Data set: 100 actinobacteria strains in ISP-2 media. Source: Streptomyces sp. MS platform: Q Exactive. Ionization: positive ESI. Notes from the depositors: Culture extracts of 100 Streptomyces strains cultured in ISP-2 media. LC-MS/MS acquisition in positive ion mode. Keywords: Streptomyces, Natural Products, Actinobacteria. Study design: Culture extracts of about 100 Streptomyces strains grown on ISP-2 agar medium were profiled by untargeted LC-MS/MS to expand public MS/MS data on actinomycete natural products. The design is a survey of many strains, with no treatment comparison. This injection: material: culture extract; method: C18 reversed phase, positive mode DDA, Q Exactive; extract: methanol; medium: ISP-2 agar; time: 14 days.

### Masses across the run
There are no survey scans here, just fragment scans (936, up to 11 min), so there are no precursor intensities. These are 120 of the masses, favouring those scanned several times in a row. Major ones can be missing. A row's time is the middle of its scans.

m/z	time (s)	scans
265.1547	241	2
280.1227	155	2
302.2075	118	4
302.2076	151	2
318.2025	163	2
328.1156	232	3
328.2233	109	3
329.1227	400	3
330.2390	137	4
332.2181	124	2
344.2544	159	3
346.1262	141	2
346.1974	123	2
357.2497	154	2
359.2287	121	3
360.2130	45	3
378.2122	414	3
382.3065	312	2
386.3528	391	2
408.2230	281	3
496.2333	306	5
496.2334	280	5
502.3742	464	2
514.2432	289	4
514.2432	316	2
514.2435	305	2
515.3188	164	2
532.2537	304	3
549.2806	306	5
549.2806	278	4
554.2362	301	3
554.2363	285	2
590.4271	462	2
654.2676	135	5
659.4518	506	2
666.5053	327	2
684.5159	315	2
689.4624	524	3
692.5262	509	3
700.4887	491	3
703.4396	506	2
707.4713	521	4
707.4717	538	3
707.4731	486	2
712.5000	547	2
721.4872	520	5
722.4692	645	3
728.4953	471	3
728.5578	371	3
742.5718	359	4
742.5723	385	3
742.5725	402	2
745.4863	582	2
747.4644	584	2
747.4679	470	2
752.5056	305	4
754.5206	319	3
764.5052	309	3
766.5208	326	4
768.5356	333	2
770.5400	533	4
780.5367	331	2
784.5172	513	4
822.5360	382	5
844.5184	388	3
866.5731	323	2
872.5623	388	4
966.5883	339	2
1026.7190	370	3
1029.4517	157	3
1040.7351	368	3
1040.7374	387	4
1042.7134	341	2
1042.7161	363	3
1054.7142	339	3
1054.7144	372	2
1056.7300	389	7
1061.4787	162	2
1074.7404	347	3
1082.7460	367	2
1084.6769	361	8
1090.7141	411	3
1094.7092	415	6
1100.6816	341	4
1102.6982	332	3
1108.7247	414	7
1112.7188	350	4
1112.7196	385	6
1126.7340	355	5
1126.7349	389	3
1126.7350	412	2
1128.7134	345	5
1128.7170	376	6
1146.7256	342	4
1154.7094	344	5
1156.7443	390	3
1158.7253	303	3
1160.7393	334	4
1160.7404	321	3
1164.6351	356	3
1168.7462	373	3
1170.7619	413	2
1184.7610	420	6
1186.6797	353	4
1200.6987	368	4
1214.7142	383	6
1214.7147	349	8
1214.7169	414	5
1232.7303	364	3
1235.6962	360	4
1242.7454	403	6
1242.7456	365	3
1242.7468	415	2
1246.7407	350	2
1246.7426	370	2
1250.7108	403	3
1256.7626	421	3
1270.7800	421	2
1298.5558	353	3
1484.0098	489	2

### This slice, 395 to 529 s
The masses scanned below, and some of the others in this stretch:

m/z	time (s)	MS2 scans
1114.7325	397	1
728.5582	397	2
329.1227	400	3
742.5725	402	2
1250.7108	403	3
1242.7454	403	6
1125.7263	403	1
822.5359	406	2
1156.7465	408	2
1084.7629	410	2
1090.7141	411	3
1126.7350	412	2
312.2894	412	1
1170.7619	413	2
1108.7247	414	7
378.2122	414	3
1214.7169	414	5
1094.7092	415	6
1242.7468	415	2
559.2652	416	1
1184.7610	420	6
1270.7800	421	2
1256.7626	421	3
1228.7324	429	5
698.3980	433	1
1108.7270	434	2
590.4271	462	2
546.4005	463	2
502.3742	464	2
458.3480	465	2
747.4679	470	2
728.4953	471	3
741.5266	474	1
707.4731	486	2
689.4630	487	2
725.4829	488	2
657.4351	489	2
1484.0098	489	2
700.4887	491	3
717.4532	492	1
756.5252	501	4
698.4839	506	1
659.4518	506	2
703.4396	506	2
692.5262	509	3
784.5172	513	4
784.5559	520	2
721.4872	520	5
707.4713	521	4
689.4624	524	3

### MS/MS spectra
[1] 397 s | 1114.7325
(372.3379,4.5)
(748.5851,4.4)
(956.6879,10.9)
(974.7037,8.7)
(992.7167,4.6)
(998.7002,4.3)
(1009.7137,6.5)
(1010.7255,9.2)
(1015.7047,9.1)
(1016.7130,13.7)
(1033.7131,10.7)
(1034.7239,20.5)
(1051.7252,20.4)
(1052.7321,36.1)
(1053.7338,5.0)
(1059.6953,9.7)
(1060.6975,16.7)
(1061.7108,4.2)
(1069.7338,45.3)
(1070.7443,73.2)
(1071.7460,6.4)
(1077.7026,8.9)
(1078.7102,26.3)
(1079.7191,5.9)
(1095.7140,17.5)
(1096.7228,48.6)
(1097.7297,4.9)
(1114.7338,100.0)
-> Losses from the precursor: H2O to 1096.7228, 2 H2O to 1078.7102, CO2 to 1070.7443, 3 H2O to 1060.6975.

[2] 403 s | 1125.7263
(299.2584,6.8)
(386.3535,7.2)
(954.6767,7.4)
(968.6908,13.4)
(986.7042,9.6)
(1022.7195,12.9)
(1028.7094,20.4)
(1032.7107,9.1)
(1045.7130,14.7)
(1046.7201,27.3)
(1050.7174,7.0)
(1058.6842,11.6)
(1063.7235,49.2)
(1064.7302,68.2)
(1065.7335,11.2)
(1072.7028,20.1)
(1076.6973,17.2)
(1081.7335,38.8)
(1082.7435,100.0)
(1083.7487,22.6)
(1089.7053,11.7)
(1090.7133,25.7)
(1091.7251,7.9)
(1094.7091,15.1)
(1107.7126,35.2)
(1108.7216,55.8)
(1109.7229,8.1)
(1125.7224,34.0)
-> Ion formula probably C59H102N3O17+. The selected precursor is its M+1 isotope peak.

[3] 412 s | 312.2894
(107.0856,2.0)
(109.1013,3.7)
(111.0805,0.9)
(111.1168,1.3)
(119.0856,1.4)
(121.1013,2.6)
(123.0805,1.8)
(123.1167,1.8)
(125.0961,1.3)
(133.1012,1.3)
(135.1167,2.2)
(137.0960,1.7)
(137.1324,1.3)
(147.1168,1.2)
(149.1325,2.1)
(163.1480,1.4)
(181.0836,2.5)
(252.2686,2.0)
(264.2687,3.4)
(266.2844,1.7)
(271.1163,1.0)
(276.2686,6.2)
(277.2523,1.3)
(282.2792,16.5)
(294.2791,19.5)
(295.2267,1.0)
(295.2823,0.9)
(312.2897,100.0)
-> The ion is C19H38NO2+. Estimated probability 0.98.
Fragment ions: 107.0856 C8H11+ | 109.1013 C8H13+ | 111.0805 C7H11O+ | 111.1168 C8H15+ | 119.0856 C9H11+ | 121.1013 C9H13+ | 123.0805 C8H11O+ | 123.1167 C9H15+ | 125.0961 C8H13O+ | 133.1012 C10H13+ | 135.1167 C10H15+ | 137.0960 C9H13O+ | 137.1324 C10H17+ | 147.1168 C11H15+ | 149.1325 C11H17+ | 163.1480 C12H19+ | 252.2686 C17H34N+ | 264.2687 C18H34N+ | 266.2844 C18H36N+ | 276.2686 C19H34N+ | 277.2523 C19H33O+ | 282.2792 C18H36NO+ | 294.2791 C19H36NO+ | 312.2897 C19H38NO2+ precursor

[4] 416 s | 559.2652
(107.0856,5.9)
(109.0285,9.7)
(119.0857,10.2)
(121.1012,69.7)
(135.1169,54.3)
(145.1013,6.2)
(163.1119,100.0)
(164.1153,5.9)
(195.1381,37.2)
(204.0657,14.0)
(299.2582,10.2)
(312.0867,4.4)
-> Ion formula probably C29H39N2O9+. Estimated probability 0.72.
Fragment ions: 107.0856 C8H11+ | 109.0285 C6H5O2+ | 119.0857 C9H11+ | 121.1012 C9H13+ | 135.1169 C10H15+ | 145.1013 C11H13+ | 163.1119 C11H15O+ | 195.1381 C12H19O2+ | 204.0657 C11H10NO3+ | 312.0867 C17H14NO5+

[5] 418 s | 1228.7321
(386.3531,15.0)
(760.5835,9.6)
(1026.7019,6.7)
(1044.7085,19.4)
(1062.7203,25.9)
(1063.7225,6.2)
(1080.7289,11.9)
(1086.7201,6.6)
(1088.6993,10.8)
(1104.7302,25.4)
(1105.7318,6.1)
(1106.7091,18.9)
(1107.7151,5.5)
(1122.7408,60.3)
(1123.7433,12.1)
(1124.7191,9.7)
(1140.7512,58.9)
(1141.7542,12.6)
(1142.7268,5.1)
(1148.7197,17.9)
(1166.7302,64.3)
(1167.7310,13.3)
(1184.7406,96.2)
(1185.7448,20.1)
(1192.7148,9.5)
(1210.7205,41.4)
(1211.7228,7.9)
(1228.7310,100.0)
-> C62H106N3O21+; most likely C62H105N3O21 as [M+H]+. No structure assigned. Estimated probability 0.90.
Structure candidates for C62H105N3O21 [M+H]+, most likely first: 19-O-malonylniphimycin, CNC(=N)NCCCC=CCCCC(C)CC(C)C1OC(=O)C(C)C(O)C=CC(C)C(O)CC(O)C(C)C(O)CCC(C)C(O)CC2(O)OC(CC(OC(=O)CC(=O)O)CC(O)CC(O)C(C)C(O)C=CC=CC1C)CC(OC(=O)CC(=O)O)C2O: 0.16 | Niphimycin D, CN=C(N)NCCCC=CCCCC(C)CC(C)C1OC(=O)C(C)C(O)C=CC(C)C(O)CC(O)C(C)C(O)CCC(C)C(O)CC2(O)OC(CC(O)CC(OC(=O)CC(=O)O)CC(O)C(C)C(O)C=CC=CC1C)CC(OC(=O)CC(=O)O)C2O: 0.09 | Niphimycin E, CNC(=N)NCCCC=CCCCC(C)CC(C)C1OC(=O)C(C)C(O)C=CC(C)C(O)CC(O)C(C)C(O)CCC(C)C(OC(=O)CC(=O)O)CC2(O)OC(CC(OC(=O)CC(=O)O)CC(O)CC(O)C(C)C(O)C=CC=CC1C)CC(O)C2O: 0.04 | CNC(=N)NCCCC=CCCCC(C)CC(C)C1OC(=O)C(C)C(O)C=CC(C)C(O)CC(O)C(C)C(O)CCC(C)C(O)CC2(O)OC(CC(OC(=O)CC(=O)O)CC(O)CC(O)C(C)C(O)C=CC=CC1C)CC(O)C2OC(=O)CC(=O)O: 0.03 | something else: 0.68
Fragment ions: 386.3531 C25H44N3+ | 1080.7289 C58H102N3O15+ | 1104.7302 C60H102N3O15+ | 1106.7091 C59H100N3O16+ | 1122.7408 C60H104N3O16+ | 1124.7191 C59H102N3O17+ | 1140.7512 C60H106N3O17+ | 1142.7268 C59H104N3O18+ | 1148.7197 C61H102N3O17+ | 1166.7302 C61H104N3O18+ | 1184.7406 C61H106N3O19+ | 1192.7148 C62H102N3O19+ | 1210.7205 C62H104N3O20+ | 1228.7310 C62H106N3O21+ precursor

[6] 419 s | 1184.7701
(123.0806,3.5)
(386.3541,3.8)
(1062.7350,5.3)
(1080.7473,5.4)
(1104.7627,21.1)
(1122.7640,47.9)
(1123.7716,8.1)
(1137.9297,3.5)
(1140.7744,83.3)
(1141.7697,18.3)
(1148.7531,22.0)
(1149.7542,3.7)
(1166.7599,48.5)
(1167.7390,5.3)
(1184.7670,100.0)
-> Losses from the precursor: H2O to 1166.7599, 2 H2O to 1148.7531.

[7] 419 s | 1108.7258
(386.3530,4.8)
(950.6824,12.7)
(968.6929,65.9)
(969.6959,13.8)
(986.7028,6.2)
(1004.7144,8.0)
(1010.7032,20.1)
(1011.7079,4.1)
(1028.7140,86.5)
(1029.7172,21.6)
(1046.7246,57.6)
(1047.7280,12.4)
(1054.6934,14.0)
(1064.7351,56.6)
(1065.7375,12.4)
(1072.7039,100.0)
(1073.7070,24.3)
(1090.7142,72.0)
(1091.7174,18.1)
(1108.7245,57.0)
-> Losses from the precursor: H2O to 1090.7142, 2 H2O to 1072.7039, CO2 to 1064.7351, 3 H2O to 1054.6934.

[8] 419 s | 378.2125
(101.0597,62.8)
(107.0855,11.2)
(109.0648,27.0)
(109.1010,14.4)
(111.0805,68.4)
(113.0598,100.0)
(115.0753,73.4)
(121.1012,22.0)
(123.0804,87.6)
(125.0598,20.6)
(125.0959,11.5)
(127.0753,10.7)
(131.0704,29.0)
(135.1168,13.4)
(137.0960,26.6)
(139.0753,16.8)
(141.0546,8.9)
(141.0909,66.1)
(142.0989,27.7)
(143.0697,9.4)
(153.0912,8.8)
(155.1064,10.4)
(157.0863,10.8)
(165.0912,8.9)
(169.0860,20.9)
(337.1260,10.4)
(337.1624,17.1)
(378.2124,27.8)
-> Ion formula probably C17H32NO8+. Estimated probability 0.58.
Fragment ions: 101.0597 C5H9O2+ | 107.0855 C8H11+ | 109.0648 C7H9O+ | 109.1010 C8H13+ | 111.0805 C7H11O+ | 113.0598 C6H9O2+ | 115.0753 C6H11O2+ | 121.1012 C9H13+ | 123.0804 C8H11O+ | 125.0598 C7H9O2+ | 125.0959 C8H13O+ | 127.0753 C7H11O2+ | 131.0704 C6H11O3+ | 135.1168 C10H15+ | 137.0960 C9H13O+ | 139.0753 C8H11O2+ | 141.0546 C7H9O3+ | 141.0909 C8H13O2+ | 143.0697 C7H11O3+ | 153.0912 C9H13O2+ | 155.1064 C9H15O2+ | 157.0863 C8H13O3+ | 165.0912 C10H13O2+ | 169.0860 C9H13O3+ | 378.2124 C17H32NO8+ precursor

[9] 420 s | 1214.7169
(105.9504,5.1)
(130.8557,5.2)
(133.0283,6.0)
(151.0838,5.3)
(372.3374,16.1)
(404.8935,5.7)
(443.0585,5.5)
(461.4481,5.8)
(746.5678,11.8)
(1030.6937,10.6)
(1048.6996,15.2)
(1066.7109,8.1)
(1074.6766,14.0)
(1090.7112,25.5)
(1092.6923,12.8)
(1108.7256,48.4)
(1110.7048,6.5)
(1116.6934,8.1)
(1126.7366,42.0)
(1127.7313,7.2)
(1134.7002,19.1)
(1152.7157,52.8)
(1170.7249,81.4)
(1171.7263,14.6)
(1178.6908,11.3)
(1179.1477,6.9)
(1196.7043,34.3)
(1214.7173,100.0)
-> [M+H]+ of C61H103N3O21; a weak lead is Malonylniphimycin, CNC(=N)NCCCC=CCCCC(C)CC(C)C1OC(=O)C(C)C(O)C=CC(C)C(O)CC(O)C(C)C(O)CCC(C)C(O)CC2(O)OC(CC(OC(=O)CC(=O)O)CC(O)CC(O)CC(O)C=CC=CC1C)CC(OC(=O)CC(=O)O)C2O or something close to it. Estimated probability 0.52.
Structure candidates for C61H103N3O21 [M+H]+, most likely first: Malonylniphimycin, CNC(=N)NCCCC=CCCCC(C)CC(C)C1OC(=O)C(C)C(O)C=CC(C)C(O)CC(O)C(C)C(O)CCC(C)C(O)CC2(O)OC(CC(OC(=O)CC(=O)O)CC(O)CC(O)CC(O)C=CC=CC1C)CC(OC(=O)CC(=O)O)C2O: 0.18 | something else: 0.82
Fragment ions: 133.0283 C8H5O2+ | 372.3374 C24H42N3+ | 461.4481 C30H57N2O+ | 1066.7109 C57H100N3O15+ | 1090.7112 C59H100N3O15+ | 1092.6923 C58H98N3O16+ | 1108.7256 C59H102N3O16+ | 1110.7048 C58H100N3O17+ | 1116.6934 C60H98N3O16+ | 1126.7366 C59H104N3O17+ | 1134.7002 C60H100N3O17+ | 1152.7157 C60H102N3O18+ | 1170.7249 C60H104N3O19+ | 1178.6908 C61H100N3O19+ | 1196.7043 C61H102N3O20+ | 1214.7173 C61H104N3O21+ precursor

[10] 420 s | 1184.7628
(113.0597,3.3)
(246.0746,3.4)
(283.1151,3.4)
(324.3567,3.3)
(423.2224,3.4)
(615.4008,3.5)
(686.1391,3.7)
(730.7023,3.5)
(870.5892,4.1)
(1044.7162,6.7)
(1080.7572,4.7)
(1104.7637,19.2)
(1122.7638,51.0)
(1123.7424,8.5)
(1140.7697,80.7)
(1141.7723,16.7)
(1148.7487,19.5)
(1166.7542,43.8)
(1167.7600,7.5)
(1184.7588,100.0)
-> Losses from the precursor: H2O to 1166.7542, CO2 to 1140.7697.

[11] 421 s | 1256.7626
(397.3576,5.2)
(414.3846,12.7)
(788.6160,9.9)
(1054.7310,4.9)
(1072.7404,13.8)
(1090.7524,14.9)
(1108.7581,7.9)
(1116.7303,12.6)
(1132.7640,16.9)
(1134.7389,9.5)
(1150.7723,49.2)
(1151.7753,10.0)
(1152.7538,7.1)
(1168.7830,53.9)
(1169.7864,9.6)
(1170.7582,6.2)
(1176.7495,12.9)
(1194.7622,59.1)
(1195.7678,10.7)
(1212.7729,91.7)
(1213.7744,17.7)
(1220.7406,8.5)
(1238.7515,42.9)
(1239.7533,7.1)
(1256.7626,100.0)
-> Losses from the precursor: H2O to 1238.7515, CO2 to 1212.7729.

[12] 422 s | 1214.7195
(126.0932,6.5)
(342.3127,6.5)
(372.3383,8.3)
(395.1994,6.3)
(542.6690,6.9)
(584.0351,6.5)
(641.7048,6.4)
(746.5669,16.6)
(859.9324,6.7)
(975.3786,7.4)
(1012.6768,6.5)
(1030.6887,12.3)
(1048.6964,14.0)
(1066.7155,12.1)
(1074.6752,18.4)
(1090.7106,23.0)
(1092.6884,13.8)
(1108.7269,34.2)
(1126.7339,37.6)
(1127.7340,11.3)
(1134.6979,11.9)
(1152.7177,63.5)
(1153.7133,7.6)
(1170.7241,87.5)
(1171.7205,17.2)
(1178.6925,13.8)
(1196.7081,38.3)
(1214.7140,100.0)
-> [M+H]+ of C61H103N3O21; a weak lead is Malonylniphimycin, CNC(=N)NCCCC=CCCCC(C)CC(C)C1OC(=O)C(C)C(O)C=CC(C)C(O)CC(O)C(C)C(O)CCC(C)C(O)CC2(O)OC(CC(OC(=O)CC(=O)O)CC(O)CC(O)CC(O)C=CC=CC1C)CC(OC(=O)CC(=O)O)C2O or something close to it. Estimated probability 0.51.
Structure candidates for C61H103N3O21 [M+H]+, most likely first: Malonylniphimycin, CNC(=N)NCCCC=CCCCC(C)CC(C)C1OC(=O)C(C)C(O)C=CC(C)C(O)CC(O)C(C)C(O)CCC(C)C(O)CC2(O)OC(CC(OC(=O)CC(=O)O)CC(O)CC(O)CC(O)C=CC=CC1C)CC(OC(=O)CC(=O)O)C2O: 0.18 | something else: 0.82
Fragment ions: 372.3383 C24H42N3+ | 395.1994 C28H27O2+ | 746.5669 C43H76N3O7+ | 1066.7155 C57H100N3O15+ | 1090.7106 C59H100N3O15+ | 1108.7269 C59H102N3O16+ | 1126.7339 C59H104N3O17+ | 1152.7177 C60H102N3O18+ | 1170.7241 C60H104N3O19+ | 1178.6925 C61H100N3O19+ | 1196.7081 C61H102N3O20+ | 1214.7140 C61H104N3O21+ precursor

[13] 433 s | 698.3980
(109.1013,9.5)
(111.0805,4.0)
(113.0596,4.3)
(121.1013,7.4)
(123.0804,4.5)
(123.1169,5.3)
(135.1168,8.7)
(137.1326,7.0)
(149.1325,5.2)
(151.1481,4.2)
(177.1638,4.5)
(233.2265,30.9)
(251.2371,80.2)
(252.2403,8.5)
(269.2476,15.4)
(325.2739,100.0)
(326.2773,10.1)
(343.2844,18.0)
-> By mass alone: 149.1325 C11H17+, 137.1326 C10H17+, 135.1168 C10H15+, 123.1169 C9H15+, 121.1013 C9H13+, 109.1013 C8H13+. Ranked ion formulas (unconfirmed): C32H60NO15+ 0.20.

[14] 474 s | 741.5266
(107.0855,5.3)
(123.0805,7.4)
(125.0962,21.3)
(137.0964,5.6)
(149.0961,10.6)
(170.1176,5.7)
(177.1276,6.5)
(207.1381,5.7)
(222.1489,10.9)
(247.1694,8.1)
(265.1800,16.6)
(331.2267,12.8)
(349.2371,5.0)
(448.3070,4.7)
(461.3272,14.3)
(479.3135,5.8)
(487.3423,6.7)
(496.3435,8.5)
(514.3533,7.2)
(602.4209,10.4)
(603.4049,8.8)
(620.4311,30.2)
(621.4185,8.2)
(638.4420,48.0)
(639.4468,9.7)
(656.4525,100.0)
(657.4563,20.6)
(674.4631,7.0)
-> C40H73N2O10+; most likely C40H69NO10 as [M+NH4]+. No structure assigned. Estimated probability 0.95.
Structure candidates for C40H69NO10 [M+NH4]+, most likely first: COC1CC(CC2CCC(C)C(C(C)C(N)=O)O2)OC2(OC(C)(C3CCC(C)(C4OC(C5OC(O)(CO)C(C)CC5C)CC4C)O3)CC2C)C1C (in silico): 0.13 | COC1CC(CC(O)CCC(C)C=C(C)C(N)=O)OC2(OC(C)(C3CCC(C)(C4OC(C5OC(O)(CO)C(C)CC5C)CC4C)O3)CC2C)C1C (in silico): 0.03 | something else: 0.84
Fragment ions: 107.0855 C8H11+ | 123.0805 C8H11O+ | 125.0962 C8H13O+ | 137.0964 C9H13O+ | 149.0961 C10H13O+ | 170.1176 C9H16NO2+ | 177.1276 C12H17O+ | 207.1381 C13H19O2+ | 222.1489 C13H20NO2+ | 247.1694 C16H23O2+ | 265.1800 C16H25O3+ | 331.2267 C21H31O3+ | 349.2371 C21H33O4+ | 448.3070 C26H42NO5+ | 461.3272 C28H45O5+ | 479.3135 C26H43N2O6+ | 620.4311 C36H60O8+• | 638.4420 C39H60NO6+ | 656.4525 C39H62NO7+ | 674.4631 C39H64NO8+

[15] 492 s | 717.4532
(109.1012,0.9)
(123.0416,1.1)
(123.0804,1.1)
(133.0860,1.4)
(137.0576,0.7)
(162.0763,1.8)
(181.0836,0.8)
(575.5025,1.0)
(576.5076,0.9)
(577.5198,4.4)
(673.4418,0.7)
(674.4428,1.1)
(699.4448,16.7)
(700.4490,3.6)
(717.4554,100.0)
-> C39H66NaO10+; most likely C39H66O10 as [M+Na]+. No structure assigned. This ion alone may not settle the call. Estimated probability 0.92.
Fragment ions: 109.1012 C8H13+ | 123.0416 C5H8NaO2+ | 123.0804 C8H11O+ | 137.0576 C6H10NaO2+ | 181.0836 C8H14NaO3+ | 699.4448 C39H64NaO9+ | 717.4554 C39H66NaO10+ precursor

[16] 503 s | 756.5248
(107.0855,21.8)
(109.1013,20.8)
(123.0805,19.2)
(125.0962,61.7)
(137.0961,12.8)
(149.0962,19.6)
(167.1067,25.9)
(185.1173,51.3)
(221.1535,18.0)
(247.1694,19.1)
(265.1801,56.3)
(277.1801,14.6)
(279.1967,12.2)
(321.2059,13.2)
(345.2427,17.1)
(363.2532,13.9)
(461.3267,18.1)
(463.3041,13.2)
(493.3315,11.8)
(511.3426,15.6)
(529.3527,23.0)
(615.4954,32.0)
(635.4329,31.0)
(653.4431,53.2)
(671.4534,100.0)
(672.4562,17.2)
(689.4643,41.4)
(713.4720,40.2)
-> The ion is C41H74NO11+. Estimated probability 0.99.
Fragment ions: 107.0855 C8H11+ | 109.1013 C8H13+ | 123.0805 C8H11O+ | 125.0962 C8H13O+ | 137.0961 C9H13O+ | 149.0962 C10H13O+ | 167.1067 C10H15O2+ | 185.1173 C10H17O3+ | 221.1535 C14H21O2+ | 247.1694 C16H23O2+ | 265.1801 C16H25O3+ | 277.1801 C17H25O3+ | 279.1967 C17H27O3+ | 321.2059 C19H29O4+ | 345.2427 C22H33O3+ | 363.2532 C22H35O4+ | 461.3267 C28H45O5+ | 463.3041 C27H43O6+ | 615.4954 C39H67O5+ | 653.4431 C40H61O7+ | 671.4534 C40H63O8+ | 689.4643 C40H65O9+ | 713.4720 C38H67NO11+•

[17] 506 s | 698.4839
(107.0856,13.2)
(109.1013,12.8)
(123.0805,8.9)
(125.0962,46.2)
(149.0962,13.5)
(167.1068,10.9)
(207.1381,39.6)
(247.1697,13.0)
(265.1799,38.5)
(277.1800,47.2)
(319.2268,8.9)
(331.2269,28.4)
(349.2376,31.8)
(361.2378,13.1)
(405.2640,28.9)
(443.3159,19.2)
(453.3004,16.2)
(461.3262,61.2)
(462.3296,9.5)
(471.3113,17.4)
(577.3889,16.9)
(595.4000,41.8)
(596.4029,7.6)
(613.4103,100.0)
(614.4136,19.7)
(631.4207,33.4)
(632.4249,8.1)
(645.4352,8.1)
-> C38H68NO10+; most likely C38H64O10 as [M+NH4]+. No structure assigned. Estimated probability 0.98.
Fragment ions: 107.0856 C8H11+ | 109.1013 C8H13+ | 123.0805 C8H11O+ | 125.0962 C8H13O+ | 149.0962 C10H13O+ | 167.1068 C10H15O2+ | 207.1381 C13H19O2+ | 247.1697 C16H23O2+ | 265.1799 C16H25O3+ | 277.1800 C17H25O3+ | 319.2268 C20H31O3+ | 331.2269 C21H31O3+ | 349.2376 C21H33O4+ | 361.2378 C22H33O4+ | 405.2640 C24H37O5+ | 461.3262 C28H45O5+ | 595.4000 C37H55O6+ | 613.4103 C37H57O7+ | 631.4207 C37H59O8+ | 645.4352 C38H61O8+

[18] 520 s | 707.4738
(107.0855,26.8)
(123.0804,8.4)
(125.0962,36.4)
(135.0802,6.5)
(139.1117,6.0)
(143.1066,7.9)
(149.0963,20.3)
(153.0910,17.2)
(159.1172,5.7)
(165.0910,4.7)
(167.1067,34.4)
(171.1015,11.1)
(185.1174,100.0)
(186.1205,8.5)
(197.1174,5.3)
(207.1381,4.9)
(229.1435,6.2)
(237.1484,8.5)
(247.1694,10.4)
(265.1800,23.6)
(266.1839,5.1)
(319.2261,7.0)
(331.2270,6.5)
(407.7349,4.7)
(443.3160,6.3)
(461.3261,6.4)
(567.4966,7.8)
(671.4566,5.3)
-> C40H67O10+; most likely C40H66O10 as [M+H]+. No structure assigned. Estimated probability 0.73.
Structure candidates, most likely first: Nigericin, COC1CC(CC2CCC(C)C(C(C)C(=O)O)O2)OC2(OC(C)(C3CCC(C)(C4OC(C5OC(O)(CO)C(C)CC5C)CC4C)O3)CC2C)C1C as [M+H-H2O]+: 0.11 | COC(=O)C(C)C1OC(CC2CC(O)C(C)C3(O2)OC(C)(C2CCC(C)(C4OC(C5OC(C=O)C(C)CC5C)CC4C)O2)CC3C)CCC1C as [M+H]+ (in silico): 0.08 | COC1CC(CC2CCC(C)C(C(C)C(=O)O)O2)OC2(OC(C)(C3CCC(C)(C4OC(C5OC(C=O)C(C)CC5C)CC4C)O3)CC2C)C1C as [M+H]+: 0.04 | something else: 0.77
Fragment ions: 107.0855 C8H11+ | 123.0804 C8H11O+ | 125.0962 C8H13O+ | 135.0802 C9H11O+ | 139.1117 C9H15O+ | 143.1066 C8H15O2+ | 149.0963 C10H13O+ | 153.0910 C9H13O2+ | 159.1172 C12H15+ | 165.0910 C10H13O2+ | 167.1067 C10H15O2+ | 171.1015 C9H15O3+ | 185.1174 C10H17O3+ | 197.1174 C11H17O3+ | 207.1381 C13H19O2+ | 229.1435 C12H21O4+ | 237.1484 C14H21O3+ | 247.1694 C16H23O2+ | 265.1800 C16H25O3+ | 319.2261 C20H31O3+ | 331.2270 C21H31O3+ | 443.3160 C28H43O4+ | 461.3261 C28H45O5+

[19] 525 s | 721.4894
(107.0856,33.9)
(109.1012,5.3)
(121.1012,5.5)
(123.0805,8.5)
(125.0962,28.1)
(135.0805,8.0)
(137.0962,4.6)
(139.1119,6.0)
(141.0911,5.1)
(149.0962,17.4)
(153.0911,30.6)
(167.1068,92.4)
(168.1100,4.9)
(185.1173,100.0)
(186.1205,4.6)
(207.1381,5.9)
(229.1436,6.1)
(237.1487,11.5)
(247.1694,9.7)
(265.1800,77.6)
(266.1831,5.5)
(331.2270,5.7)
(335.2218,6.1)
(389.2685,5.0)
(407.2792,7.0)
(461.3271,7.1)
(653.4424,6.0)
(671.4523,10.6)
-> C41H69O10+; most likely C41H68O10 as [M+H]+. No structure assigned. Estimated probability 0.80.
Structure candidates for C41H68O10 [M+H]+, most likely first: COC(=O)C(C)C1OC(CC2CC(OC)C(C)C3(O2)OC(C)(C2CCC(C)(C4OC(C5OC(C=O)C(C)CC5C)CC4C)O2)CC3C)CCC1C (in silico): 0.10 | something else: 0.90
Fragment ions: 107.0856 C8H11+ | 109.1012 C8H13+ | 121.1012 C9H13+ | 123.0805 C8H11O+ | 125.0962 C8H13O+ | 135.0805 C9H11O+ | 137.0962 C9H13O+ | 139.1119 C9H15O+ | 141.0911 C8H13O2+ | 149.0962 C10H13O+ | 153.0911 C9H13O2+ | 167.1068 C10H15O2+ | 185.1173 C10H17O3+ | 207.1381 C13H19O2+ | 229.1436 C12H21O4+ | 237.1487 C14H21O3+ | 247.1694 C16H23O2+ | 265.1800 C16H25O3+ | 331.2270 C21H31O3+ | 335.2218 C20H31O4+ | 389.2685 C24H37O4+ | 407.2792 C24H39O5+ | 461.3271 C28H45O5+ | 653.4424 C40H61O7+ | 671.4523 C40H63O8+

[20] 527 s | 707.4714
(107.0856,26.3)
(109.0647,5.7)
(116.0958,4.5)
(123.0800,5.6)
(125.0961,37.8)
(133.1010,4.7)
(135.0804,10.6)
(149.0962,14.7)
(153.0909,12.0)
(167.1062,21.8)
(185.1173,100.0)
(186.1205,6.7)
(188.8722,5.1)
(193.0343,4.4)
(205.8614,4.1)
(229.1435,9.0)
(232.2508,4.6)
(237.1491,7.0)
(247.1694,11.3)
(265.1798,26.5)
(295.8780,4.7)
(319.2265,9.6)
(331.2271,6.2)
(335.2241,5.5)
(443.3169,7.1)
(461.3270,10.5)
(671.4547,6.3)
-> C40H67O10+; most likely C40H66O10 as [M+H]+. No structure assigned. Estimated probability 0.74.
Structure candidates, most likely first: Nigericin, COC1CC(CC2CCC(C)C(C(C)C(=O)O)O2)OC2(OC(C)(C3CCC(C)(C4OC(C5OC(O)(CO)C(C)CC5C)CC4C)O3)CC2C)C1C as [M+H-H2O]+: 0.11 | COC(=O)C(C)C1OC(CC2CC(O)C(C)C3(O2)OC(C)(C2CCC(C)(C4OC(C5OC(C=O)C(C)CC5C)CC4C)O2)CC3C)CCC1C as [M+H]+ (in silico): 0.08 | COC1CC(CC2CCC(C)C(C(C)C(=O)O)O2)OC2(OC(C)(C3CCC(C)(C4OC(C5OC(C=O)C(C)CC5C)CC4C)O3)CC2C)C1C as [M+H]+: 0.04 | something else: 0.77
Fragment ions: 107.0856 C8H11+ | 109.0647 C7H9O+ | 123.0800 C8H11O+ | 125.0961 C8H13O+ | 133.1010 C10H13+ | 135.0804 C9H11O+ | 149.0962 C10H13O+ | 153.0909 C9H13O2+ | 167.1062 C10H15O2+ | 185.1173 C10H17O3+ | 193.0343 C6H9O7+ | 229.1435 C12H21O4+ | 237.1491 C14H21O3+ | 247.1694 C16H23O2+ | 265.1798 C16H25O3+ | 319.2265 C20H31O3+ | 331.2271 C21H31O3+ | 443.3169 C28H43O4+ | 461.3270 C28H45O5+ | 671.4547 C40H63O8+

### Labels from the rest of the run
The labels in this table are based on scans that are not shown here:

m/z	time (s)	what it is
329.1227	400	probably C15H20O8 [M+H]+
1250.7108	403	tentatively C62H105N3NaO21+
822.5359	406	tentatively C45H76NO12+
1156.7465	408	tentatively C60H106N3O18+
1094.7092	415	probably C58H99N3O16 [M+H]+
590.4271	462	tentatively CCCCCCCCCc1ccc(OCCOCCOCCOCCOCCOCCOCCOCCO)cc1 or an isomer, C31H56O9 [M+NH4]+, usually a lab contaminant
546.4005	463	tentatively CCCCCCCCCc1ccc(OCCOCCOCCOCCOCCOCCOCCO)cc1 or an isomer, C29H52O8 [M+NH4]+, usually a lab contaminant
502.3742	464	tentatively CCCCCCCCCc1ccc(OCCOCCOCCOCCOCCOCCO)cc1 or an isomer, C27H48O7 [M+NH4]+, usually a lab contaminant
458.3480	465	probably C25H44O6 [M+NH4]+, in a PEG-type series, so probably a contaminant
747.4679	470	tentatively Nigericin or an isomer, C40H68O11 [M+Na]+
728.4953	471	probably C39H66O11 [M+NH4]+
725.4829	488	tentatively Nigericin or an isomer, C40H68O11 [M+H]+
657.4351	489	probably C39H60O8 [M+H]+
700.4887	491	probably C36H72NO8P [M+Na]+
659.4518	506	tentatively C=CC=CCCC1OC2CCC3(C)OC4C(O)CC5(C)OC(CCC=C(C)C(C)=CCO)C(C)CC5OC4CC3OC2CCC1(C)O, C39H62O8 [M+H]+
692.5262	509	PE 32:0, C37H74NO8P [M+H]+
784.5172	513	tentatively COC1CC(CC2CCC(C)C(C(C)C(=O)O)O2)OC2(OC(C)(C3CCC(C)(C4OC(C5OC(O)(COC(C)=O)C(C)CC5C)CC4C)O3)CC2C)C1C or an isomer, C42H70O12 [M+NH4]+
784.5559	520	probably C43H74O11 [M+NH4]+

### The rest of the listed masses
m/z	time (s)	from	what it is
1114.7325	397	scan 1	no label
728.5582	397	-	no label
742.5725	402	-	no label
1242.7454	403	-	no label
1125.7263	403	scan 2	perhaps an isotope peak of C59H102N3O17+
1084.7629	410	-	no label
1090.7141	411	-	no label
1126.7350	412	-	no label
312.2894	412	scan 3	C19H38NO2+
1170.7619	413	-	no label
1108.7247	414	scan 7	no label
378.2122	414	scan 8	tentatively C17H32NO8+
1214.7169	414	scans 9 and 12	tentatively Malonylniphimycin or an isomer, C61H103N3O21 [M+H]+
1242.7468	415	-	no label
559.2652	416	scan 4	tentatively C29H39N2O9+
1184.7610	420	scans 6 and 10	no label
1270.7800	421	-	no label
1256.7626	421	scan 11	no label
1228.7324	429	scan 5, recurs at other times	probably C62H105N3O21 [M+H]+ (perhaps background, or a peak's tail)
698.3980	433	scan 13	no label
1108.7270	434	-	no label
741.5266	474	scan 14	probably C40H69NO10 [M+NH4]+
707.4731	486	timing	probably [M+H-H2O]+ of the molecule that gives 725.4829 (tentatively Nigericin or an isomer)
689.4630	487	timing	probably [M+H-2H2O]+ of the molecule that gives 725.4829 (tentatively Nigericin or an isomer)
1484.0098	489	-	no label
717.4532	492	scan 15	probably C39H66O10 [M+Na]+
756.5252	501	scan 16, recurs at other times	C41H74NO11+ (perhaps background, or a peak's tail)
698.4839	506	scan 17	probably C38H64O10 [M+NH4]+
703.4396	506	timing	probably [M+Na]+ of the molecule that gives 698.4839 (C38H64O10)
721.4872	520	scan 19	probably C41H68O10 [M+H]+
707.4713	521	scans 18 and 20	probably C40H66O10 [M+H]+
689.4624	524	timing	probably [M+H-H2O]+ of the molecule that gives 707.4713 (C40H66O10)

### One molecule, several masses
- At 488 s, 3 masses probably come from one molecule, tentatively Nigericin or an isomer (C40H68O11): 725.4829 [M+H]+, 707.4731 [M+H-H2O]+ and 689.4630 [M+H-2H2O]+.
- At 506 s, 2 masses probably come from one molecule, C38H64O10: 698.4839 [M+NH4]+ and 703.4396 [M+Na]+.
- At 521 s, 2 masses probably come from one molecule, C40H66O10: 707.4713 [M+H]+ and 689.4624 [M+H-H2O]+.